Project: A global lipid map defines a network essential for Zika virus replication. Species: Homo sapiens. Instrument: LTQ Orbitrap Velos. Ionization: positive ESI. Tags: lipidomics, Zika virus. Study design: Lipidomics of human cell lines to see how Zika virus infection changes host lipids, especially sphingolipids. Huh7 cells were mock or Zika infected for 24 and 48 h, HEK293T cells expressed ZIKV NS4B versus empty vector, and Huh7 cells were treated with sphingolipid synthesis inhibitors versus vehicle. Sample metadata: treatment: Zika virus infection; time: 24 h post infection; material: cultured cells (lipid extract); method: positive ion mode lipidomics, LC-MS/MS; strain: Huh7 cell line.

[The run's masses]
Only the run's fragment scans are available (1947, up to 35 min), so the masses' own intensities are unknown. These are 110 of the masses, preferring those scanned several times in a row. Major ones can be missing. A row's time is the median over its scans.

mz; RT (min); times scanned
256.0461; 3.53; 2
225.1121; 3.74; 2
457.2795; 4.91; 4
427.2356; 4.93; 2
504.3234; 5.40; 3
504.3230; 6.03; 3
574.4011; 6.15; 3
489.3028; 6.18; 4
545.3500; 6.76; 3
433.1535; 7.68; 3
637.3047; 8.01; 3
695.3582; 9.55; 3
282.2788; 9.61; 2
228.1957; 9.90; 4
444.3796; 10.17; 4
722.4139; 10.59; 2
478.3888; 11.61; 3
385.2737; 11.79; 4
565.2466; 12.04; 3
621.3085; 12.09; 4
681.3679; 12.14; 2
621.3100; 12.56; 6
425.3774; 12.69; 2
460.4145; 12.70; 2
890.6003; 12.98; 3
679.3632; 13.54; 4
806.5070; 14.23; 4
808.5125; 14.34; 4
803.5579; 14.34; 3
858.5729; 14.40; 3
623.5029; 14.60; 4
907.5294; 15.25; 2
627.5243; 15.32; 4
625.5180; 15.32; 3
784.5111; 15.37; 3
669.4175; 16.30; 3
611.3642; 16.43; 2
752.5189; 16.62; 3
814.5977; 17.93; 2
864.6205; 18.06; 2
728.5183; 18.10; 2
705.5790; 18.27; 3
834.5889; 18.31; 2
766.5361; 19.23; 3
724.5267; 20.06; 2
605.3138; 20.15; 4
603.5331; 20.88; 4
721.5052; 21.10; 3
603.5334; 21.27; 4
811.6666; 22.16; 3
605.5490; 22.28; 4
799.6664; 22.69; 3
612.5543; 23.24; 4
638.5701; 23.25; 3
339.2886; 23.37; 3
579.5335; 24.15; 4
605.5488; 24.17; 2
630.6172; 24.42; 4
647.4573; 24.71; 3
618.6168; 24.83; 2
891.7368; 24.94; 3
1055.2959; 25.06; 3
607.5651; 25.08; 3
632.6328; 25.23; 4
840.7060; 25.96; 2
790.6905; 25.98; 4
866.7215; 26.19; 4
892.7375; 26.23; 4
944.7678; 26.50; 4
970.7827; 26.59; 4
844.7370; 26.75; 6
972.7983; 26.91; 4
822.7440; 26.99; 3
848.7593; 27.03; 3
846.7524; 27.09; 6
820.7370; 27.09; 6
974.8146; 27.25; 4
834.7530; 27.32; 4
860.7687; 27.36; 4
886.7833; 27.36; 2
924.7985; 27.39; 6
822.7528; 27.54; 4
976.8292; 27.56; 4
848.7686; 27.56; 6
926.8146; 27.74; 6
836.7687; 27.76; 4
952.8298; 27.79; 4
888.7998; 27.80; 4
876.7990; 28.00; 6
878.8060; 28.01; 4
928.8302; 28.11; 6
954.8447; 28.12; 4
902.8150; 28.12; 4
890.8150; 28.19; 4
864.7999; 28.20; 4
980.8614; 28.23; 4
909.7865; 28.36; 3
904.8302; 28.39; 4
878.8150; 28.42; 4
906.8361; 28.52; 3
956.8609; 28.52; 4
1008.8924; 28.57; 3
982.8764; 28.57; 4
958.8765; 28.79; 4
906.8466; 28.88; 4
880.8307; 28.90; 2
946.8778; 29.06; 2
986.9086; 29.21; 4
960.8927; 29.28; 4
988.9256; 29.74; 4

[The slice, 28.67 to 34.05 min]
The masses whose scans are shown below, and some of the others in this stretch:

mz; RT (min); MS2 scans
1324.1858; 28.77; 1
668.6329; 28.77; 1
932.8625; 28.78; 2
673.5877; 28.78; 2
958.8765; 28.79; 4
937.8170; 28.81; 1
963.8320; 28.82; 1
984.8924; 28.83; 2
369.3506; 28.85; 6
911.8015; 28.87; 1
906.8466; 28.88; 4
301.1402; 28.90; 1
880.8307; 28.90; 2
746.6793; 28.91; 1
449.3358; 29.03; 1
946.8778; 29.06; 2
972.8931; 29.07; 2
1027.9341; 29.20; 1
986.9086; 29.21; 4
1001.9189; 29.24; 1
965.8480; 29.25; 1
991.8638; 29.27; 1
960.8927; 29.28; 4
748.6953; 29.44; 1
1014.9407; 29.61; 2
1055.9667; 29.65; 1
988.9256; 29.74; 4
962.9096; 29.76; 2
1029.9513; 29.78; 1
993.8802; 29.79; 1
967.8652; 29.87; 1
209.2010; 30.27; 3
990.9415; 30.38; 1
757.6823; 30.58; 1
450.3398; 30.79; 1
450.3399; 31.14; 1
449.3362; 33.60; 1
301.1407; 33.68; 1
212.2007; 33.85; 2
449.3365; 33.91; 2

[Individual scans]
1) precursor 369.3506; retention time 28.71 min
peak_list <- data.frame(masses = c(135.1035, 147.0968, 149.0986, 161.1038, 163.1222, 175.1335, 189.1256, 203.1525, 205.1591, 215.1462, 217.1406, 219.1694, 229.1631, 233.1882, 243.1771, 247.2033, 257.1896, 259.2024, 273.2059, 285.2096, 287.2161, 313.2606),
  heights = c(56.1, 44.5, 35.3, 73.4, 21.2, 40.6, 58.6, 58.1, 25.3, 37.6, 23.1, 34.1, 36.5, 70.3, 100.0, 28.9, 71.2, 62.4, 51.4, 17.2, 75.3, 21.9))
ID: Ion formula C27H45+; adduct and structure open. This scan alone may not settle the call. Some main peaks are unassigned, so the spectrum may be mixed.

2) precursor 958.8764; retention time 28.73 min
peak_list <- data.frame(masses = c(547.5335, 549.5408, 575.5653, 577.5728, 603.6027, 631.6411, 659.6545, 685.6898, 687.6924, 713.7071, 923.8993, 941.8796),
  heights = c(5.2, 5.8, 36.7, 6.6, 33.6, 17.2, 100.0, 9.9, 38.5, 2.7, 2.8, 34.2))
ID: Ion formula C61H116NO6+; adduct and structure open. Class: Glycerolipids. This scan alone may not settle the call.
Peak formulas, by exact mass:
  941.8796 C61H115NO5+•

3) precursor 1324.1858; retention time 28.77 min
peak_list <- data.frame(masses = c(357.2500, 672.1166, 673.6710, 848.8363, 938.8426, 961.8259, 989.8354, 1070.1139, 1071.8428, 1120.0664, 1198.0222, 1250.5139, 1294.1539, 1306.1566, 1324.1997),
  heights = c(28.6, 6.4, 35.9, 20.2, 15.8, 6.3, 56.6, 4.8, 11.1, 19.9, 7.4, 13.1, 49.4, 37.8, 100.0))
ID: Ion formula probably C90H156NaO4+. This ion alone may not settle the call.

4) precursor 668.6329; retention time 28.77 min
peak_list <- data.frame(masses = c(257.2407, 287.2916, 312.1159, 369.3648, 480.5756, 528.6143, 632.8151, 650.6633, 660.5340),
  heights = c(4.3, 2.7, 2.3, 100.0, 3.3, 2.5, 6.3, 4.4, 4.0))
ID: Ion formula C45H82NO2+; adduct and structure open. This scan alone may not settle the call. Some main peaks are unassigned, so the spectrum may be mixed.

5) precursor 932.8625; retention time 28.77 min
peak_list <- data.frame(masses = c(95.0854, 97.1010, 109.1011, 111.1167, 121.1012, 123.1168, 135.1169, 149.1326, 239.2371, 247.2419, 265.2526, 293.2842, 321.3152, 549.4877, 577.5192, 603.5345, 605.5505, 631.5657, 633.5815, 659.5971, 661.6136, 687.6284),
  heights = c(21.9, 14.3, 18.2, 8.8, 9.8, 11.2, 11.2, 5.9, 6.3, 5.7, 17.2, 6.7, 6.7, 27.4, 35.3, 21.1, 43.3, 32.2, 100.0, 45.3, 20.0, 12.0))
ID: triacylglycerol; TG 56:2; C59H110O6; [M+NH4]+. Sum composition; the individual chains are not resolved.
Peak formulas, by exact mass:
  95.0854 C7H11+
  97.1010 C7H13+
  109.1011 C8H13+
  111.1167 C8H15+
  121.1012 C9H13+
  123.1168 C9H15+
  135.1169 C10H15+
  149.1326 C11H17+
  239.2371 C16H31O+
  247.2419 C18H31+
  265.2526 C18H33O+
  293.2842 C20H37O+
  321.3152 C22H41O+
  549.4877 C35H65O4+
  577.5192 C37H69O4+
  603.5345 C39H71O4+
  605.5505 C39H73O4+
  631.5657 C41H75O4+
  633.5815 C41H77O4+
  659.5971 C43H79O4+
  661.6136 C43H81O4+
  687.6284 C45H83O4+

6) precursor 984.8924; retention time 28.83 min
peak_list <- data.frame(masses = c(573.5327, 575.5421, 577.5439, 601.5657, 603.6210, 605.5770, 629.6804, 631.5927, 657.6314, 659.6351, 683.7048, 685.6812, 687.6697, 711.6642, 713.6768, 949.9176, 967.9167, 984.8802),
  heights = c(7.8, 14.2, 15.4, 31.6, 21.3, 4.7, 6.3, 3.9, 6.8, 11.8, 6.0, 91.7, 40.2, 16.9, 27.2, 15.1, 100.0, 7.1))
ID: Ion formula probably C63H118NO6+.

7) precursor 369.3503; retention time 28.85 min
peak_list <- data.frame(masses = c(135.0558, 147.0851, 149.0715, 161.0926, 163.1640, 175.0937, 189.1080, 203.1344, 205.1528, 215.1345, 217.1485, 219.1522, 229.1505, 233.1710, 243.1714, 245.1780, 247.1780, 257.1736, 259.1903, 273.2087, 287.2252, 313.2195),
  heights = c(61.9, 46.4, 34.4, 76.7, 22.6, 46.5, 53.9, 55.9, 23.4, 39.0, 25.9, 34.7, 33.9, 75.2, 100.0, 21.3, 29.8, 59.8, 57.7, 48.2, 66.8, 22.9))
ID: Ion formula C27H45+; adduct and structure open. This scan alone may not settle the call. Some main peaks are unassigned, so the spectrum may be mixed.

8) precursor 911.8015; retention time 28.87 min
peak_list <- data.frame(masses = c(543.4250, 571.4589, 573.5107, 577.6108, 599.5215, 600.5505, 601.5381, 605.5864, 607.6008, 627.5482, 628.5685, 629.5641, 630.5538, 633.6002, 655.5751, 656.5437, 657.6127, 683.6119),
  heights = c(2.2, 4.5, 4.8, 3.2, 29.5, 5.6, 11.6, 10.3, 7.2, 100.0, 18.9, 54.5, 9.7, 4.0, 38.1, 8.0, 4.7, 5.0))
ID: Ion formula probably C59H107O6+. This scan alone may not settle the call.

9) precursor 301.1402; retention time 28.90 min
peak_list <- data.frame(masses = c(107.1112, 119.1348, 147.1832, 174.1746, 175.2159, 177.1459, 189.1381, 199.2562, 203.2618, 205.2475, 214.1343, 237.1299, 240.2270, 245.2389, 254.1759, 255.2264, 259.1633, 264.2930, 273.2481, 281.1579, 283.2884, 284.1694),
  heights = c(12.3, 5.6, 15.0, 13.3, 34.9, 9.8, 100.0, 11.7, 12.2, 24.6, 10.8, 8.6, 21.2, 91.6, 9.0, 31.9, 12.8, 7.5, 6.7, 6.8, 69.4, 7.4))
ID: Ion formula probably C16H22NaO4+. This scan alone may not settle the call.

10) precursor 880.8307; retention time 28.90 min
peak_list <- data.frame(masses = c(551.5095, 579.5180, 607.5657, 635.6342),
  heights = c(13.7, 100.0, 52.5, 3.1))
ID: Ion formula probably C55H110NO6+. This scan alone may not settle the call.

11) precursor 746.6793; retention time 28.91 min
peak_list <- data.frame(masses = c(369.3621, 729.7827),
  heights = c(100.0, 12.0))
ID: Ion formula probably C51H88NO2+.

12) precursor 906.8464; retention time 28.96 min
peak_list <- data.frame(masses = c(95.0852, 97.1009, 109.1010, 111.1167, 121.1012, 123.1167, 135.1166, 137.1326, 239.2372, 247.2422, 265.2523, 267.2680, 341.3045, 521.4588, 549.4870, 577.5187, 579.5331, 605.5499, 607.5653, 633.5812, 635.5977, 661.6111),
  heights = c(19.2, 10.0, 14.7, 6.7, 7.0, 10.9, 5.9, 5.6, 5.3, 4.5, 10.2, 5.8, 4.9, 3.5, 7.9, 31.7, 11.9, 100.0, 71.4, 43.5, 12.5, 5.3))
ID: [M+NH4]+ of TG 54:1, C57H108O6 (rule-based lipid annotation). Only the total of carbons and double bonds is known.
Peak formulas, by exact mass:
  95.0852 C7H11+
  97.1009 C7H13+
  109.1010 C8H13+
  111.1167 C8H15+
  121.1012 C9H13+
  123.1167 C9H15+
  135.1166 C10H15+
  137.1326 C10H17+
  239.2372 C16H31O+
  247.2422 C18H31+
  265.2523 C18H33O+
  267.2680 C18H35O+
  341.3045 C21H41O3+
  549.4870 C35H65O4+
  577.5187 C37H69O4+
  579.5331 C37H71O4+
  605.5499 C39H73O4+
  607.5653 C39H75O4+
  633.5812 C41H77O4+
  635.5977 C41H79O4+
  661.6111 C43H81O4+

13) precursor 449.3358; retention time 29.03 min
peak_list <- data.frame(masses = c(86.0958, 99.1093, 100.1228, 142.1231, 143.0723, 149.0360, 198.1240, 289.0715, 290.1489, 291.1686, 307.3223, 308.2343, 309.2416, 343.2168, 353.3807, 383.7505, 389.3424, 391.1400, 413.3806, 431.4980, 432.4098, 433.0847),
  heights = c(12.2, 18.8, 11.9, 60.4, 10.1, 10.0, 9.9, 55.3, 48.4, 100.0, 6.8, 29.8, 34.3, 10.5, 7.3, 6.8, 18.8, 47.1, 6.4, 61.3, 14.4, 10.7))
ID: Ion formula probably C26H45N2O4+.

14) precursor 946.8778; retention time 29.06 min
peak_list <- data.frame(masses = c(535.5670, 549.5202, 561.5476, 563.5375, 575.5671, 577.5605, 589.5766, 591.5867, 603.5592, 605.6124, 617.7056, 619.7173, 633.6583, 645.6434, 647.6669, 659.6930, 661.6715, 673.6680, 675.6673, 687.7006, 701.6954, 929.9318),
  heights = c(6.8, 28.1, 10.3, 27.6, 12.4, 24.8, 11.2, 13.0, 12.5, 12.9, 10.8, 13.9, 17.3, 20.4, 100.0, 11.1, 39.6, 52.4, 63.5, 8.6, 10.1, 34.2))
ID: Ion formula probably C60H116NO6+.

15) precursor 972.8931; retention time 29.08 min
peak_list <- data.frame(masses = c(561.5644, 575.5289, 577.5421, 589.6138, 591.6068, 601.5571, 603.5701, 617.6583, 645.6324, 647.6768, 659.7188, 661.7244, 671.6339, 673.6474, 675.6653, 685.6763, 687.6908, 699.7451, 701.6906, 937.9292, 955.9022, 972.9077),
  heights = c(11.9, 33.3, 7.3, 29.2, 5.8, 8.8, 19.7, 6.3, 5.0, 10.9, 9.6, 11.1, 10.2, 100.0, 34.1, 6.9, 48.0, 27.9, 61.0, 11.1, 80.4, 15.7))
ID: Ion formula C62H118NO6+; adduct and structure open.

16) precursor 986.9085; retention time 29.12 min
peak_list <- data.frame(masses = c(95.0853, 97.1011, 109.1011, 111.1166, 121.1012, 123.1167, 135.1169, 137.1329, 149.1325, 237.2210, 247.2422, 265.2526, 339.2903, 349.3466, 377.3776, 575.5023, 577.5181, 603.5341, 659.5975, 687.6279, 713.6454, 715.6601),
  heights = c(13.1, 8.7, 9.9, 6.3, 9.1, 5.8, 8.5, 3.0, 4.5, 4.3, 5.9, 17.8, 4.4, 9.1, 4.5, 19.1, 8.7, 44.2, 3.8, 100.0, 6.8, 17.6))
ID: Level 3: TG 60:3 | C63H116O6 | [M+NH4]+.
Peak formulas, by exact mass:
  95.0853 C7H11+
  97.1011 C7H13+
  109.1011 C8H13+
  111.1166 C8H15+
  121.1012 C9H13+
  123.1167 C9H15+
  135.1169 C10H15+
  149.1325 C11H17+
  237.2210 C16H29O+
  247.2422 C18H31+
  265.2526 C18H33O+
  339.2903 C21H39O3+
  349.3466 C24H45O+
  377.3776 C26H49O+
  575.5023 C37H67O4+
  577.5181 C37H69O4+
  603.5341 C39H71O4+
  687.6279 C45H83O4+
  713.6454 C47H85O4+
  715.6601 C47H87O4+

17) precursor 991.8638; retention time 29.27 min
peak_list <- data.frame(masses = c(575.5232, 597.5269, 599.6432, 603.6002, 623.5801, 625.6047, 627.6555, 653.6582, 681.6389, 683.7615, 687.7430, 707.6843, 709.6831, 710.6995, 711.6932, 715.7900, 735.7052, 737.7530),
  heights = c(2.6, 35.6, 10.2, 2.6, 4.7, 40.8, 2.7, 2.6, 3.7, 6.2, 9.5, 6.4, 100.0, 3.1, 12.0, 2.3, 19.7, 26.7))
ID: Comes out with scan 16, and together they fit one molecule, C63H116O6, as [M+NH4]+ there and [M+Na]+ here. The ion is then C63H116NaO6+.

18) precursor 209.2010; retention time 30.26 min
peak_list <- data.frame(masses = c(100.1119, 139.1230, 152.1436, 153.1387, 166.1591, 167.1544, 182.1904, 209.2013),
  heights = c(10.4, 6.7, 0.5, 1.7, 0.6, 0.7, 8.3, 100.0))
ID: Likely formula C13H24N2 ([M+H]+, ion C13H25N2+).
Peak formulas, by exact mass:
  100.1119 C6H14N+ (loss of C7H11N)
  139.1230 C8H15N2+ (loss of C5H10)
  152.1436 C10H18N+ (loss of C3H7N)
  153.1387 C9H17N2+ (loss of C4H8)
  166.1591 C11H20N+ (loss of C2H5N)
  167.1544 C10H19N2+ (loss of C3H6)
  182.1904 C12H24N+ (loss of HCN)
  209.2013 precursor

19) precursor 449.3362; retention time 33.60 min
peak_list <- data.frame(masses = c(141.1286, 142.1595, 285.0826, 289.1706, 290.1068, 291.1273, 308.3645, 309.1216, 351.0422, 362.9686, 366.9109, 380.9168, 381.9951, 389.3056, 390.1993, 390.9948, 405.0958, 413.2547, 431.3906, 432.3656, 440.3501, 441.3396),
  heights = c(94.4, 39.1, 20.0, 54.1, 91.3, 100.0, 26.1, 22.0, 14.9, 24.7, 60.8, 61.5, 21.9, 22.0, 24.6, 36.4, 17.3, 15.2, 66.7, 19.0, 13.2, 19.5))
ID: Ion formula probably C26H45N2O4+. This scan alone may not settle the call. Some main peaks are unassigned, so the spectrum may be mixed.

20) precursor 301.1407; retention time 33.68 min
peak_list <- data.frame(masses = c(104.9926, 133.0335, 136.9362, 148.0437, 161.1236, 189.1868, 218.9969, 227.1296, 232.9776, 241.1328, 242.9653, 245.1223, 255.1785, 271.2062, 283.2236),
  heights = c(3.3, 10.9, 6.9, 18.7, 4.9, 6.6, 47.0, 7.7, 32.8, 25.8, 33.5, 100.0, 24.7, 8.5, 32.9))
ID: Ion formula probably C16H22NaO4+. This scan alone may not settle the call.

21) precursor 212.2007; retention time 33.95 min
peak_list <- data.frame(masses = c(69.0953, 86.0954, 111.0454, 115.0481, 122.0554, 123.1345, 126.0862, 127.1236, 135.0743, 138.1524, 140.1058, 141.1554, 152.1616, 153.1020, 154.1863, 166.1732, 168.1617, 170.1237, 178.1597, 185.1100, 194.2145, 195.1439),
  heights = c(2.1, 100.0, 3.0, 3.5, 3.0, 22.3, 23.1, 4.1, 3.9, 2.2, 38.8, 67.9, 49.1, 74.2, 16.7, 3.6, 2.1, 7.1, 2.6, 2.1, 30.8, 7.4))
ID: Ion formula probably C13H26NO+. This scan alone may not settle the call. Some main peaks are unassigned, so the spectrum may be mixed.

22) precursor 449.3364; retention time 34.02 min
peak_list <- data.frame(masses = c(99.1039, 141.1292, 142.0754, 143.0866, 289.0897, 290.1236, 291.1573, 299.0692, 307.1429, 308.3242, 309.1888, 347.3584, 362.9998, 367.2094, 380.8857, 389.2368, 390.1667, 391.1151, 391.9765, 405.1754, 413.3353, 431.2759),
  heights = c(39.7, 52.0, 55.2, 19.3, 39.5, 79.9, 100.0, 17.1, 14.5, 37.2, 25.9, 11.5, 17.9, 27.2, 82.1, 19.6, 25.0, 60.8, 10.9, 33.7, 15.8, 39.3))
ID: Ion formula probably C26H45N2O4+. Some main peaks are unassigned, so the spectrum may be mixed.

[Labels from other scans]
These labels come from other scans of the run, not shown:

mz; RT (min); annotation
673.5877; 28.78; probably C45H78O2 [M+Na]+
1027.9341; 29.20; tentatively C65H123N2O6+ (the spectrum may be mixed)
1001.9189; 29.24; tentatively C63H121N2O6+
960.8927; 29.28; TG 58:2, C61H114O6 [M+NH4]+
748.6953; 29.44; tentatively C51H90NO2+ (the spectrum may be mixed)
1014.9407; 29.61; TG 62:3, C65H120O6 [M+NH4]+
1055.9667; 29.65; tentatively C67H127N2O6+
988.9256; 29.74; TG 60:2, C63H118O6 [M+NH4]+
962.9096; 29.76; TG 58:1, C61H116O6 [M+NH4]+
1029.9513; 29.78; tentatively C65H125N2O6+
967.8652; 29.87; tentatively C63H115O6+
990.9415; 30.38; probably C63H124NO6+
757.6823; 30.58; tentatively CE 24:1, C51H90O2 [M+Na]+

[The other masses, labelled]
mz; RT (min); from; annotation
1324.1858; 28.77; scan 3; tentatively C90H156NaO4+
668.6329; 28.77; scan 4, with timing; probably [M+NH4]+ of the molecule that gives 673.5877 (C45H78O2)
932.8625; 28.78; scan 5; TG 56:2, C59H110O6 [M+NH4]+
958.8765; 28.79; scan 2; probably C61H116NO6+
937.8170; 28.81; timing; probably [M+Na]+ of the molecule that gives 932.8625 (TG 56:2)
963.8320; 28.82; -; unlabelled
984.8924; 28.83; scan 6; tentatively C63H118NO6+
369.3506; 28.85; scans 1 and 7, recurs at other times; probably C27H45+ (the spectrum may be mixed) (perhaps background, or a peak's tail)
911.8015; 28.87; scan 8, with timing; tentatively C59H107O6+, though it may just be [M+Na]+ of the molecule that gives 906.8466 (TG 54:1)
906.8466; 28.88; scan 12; TG 54:1, C57H108O6 [M+NH4]+
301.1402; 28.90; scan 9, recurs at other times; tentatively C16H22NaO4+ (perhaps background, or a peak's tail)
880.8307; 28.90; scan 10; tentatively C55H110NO6+
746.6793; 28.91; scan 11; tentatively C51H88NO2+
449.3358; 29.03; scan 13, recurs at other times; tentatively C26H45N2O4+ (perhaps background, or a peak's tail)
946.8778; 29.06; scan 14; tentatively C60H116NO6+
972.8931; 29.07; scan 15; probably C62H118NO6+
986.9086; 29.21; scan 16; TG 60:3, C63H116O6 [M+NH4]+
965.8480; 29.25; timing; probably [M+Na]+ of the molecule that gives 960.8927 (TG 58:2)
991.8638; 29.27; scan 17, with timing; probably [M+Na]+ of the molecule that gives 986.9086 (TG 60:3)
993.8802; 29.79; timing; probably [M+Na]+ of the molecule that gives 988.9256 (TG 60:2)
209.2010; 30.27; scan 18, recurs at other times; probably C13H24N2 [M+H]+ (perhaps background, or a peak's tail)
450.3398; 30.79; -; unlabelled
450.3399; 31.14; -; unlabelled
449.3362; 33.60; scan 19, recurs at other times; tentatively C26H45N2O4+ (the spectrum may be mixed) (perhaps background, or a peak's tail)
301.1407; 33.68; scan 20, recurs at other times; tentatively C16H22NaO4+ (perhaps background, or a peak's tail)
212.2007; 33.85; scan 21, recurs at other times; tentatively C13H26NO+ (the spectrum may be mixed) (perhaps background, or a peak's tail)
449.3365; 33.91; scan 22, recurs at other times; tentatively C26H45N2O4+ (the spectrum may be mixed) (perhaps background, or a peak's tail)

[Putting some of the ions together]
- At 28.78 min, 2 masses probably come from one molecule, TG 56:2 (C59H110O6): 932.8625 [M+NH4]+ and 937.8170 [M+Na]+.
- At 28.78 min, 2 masses probably come from one molecule, C45H78O2: 673.5877 [M+Na]+ and 668.6329 [M+NH4]+.
- At 29.21 min, 2 masses probably come from one molecule, TG 60:3 (C63H116O6): 986.9086 [M+NH4]+ and 991.8638 [M+Na]+.
- At 29.28 min, 2 masses probably come from one molecule, TG 58:2 (C61H114O6): 960.8927 [M+NH4]+ and 965.8480 [M+Na]+.
- At 29.74 min, 2 masses probably come from one molecule, TG 60:2 (C63H118O6): 988.9256 [M+NH4]+ and 993.8802 [M+Na]+.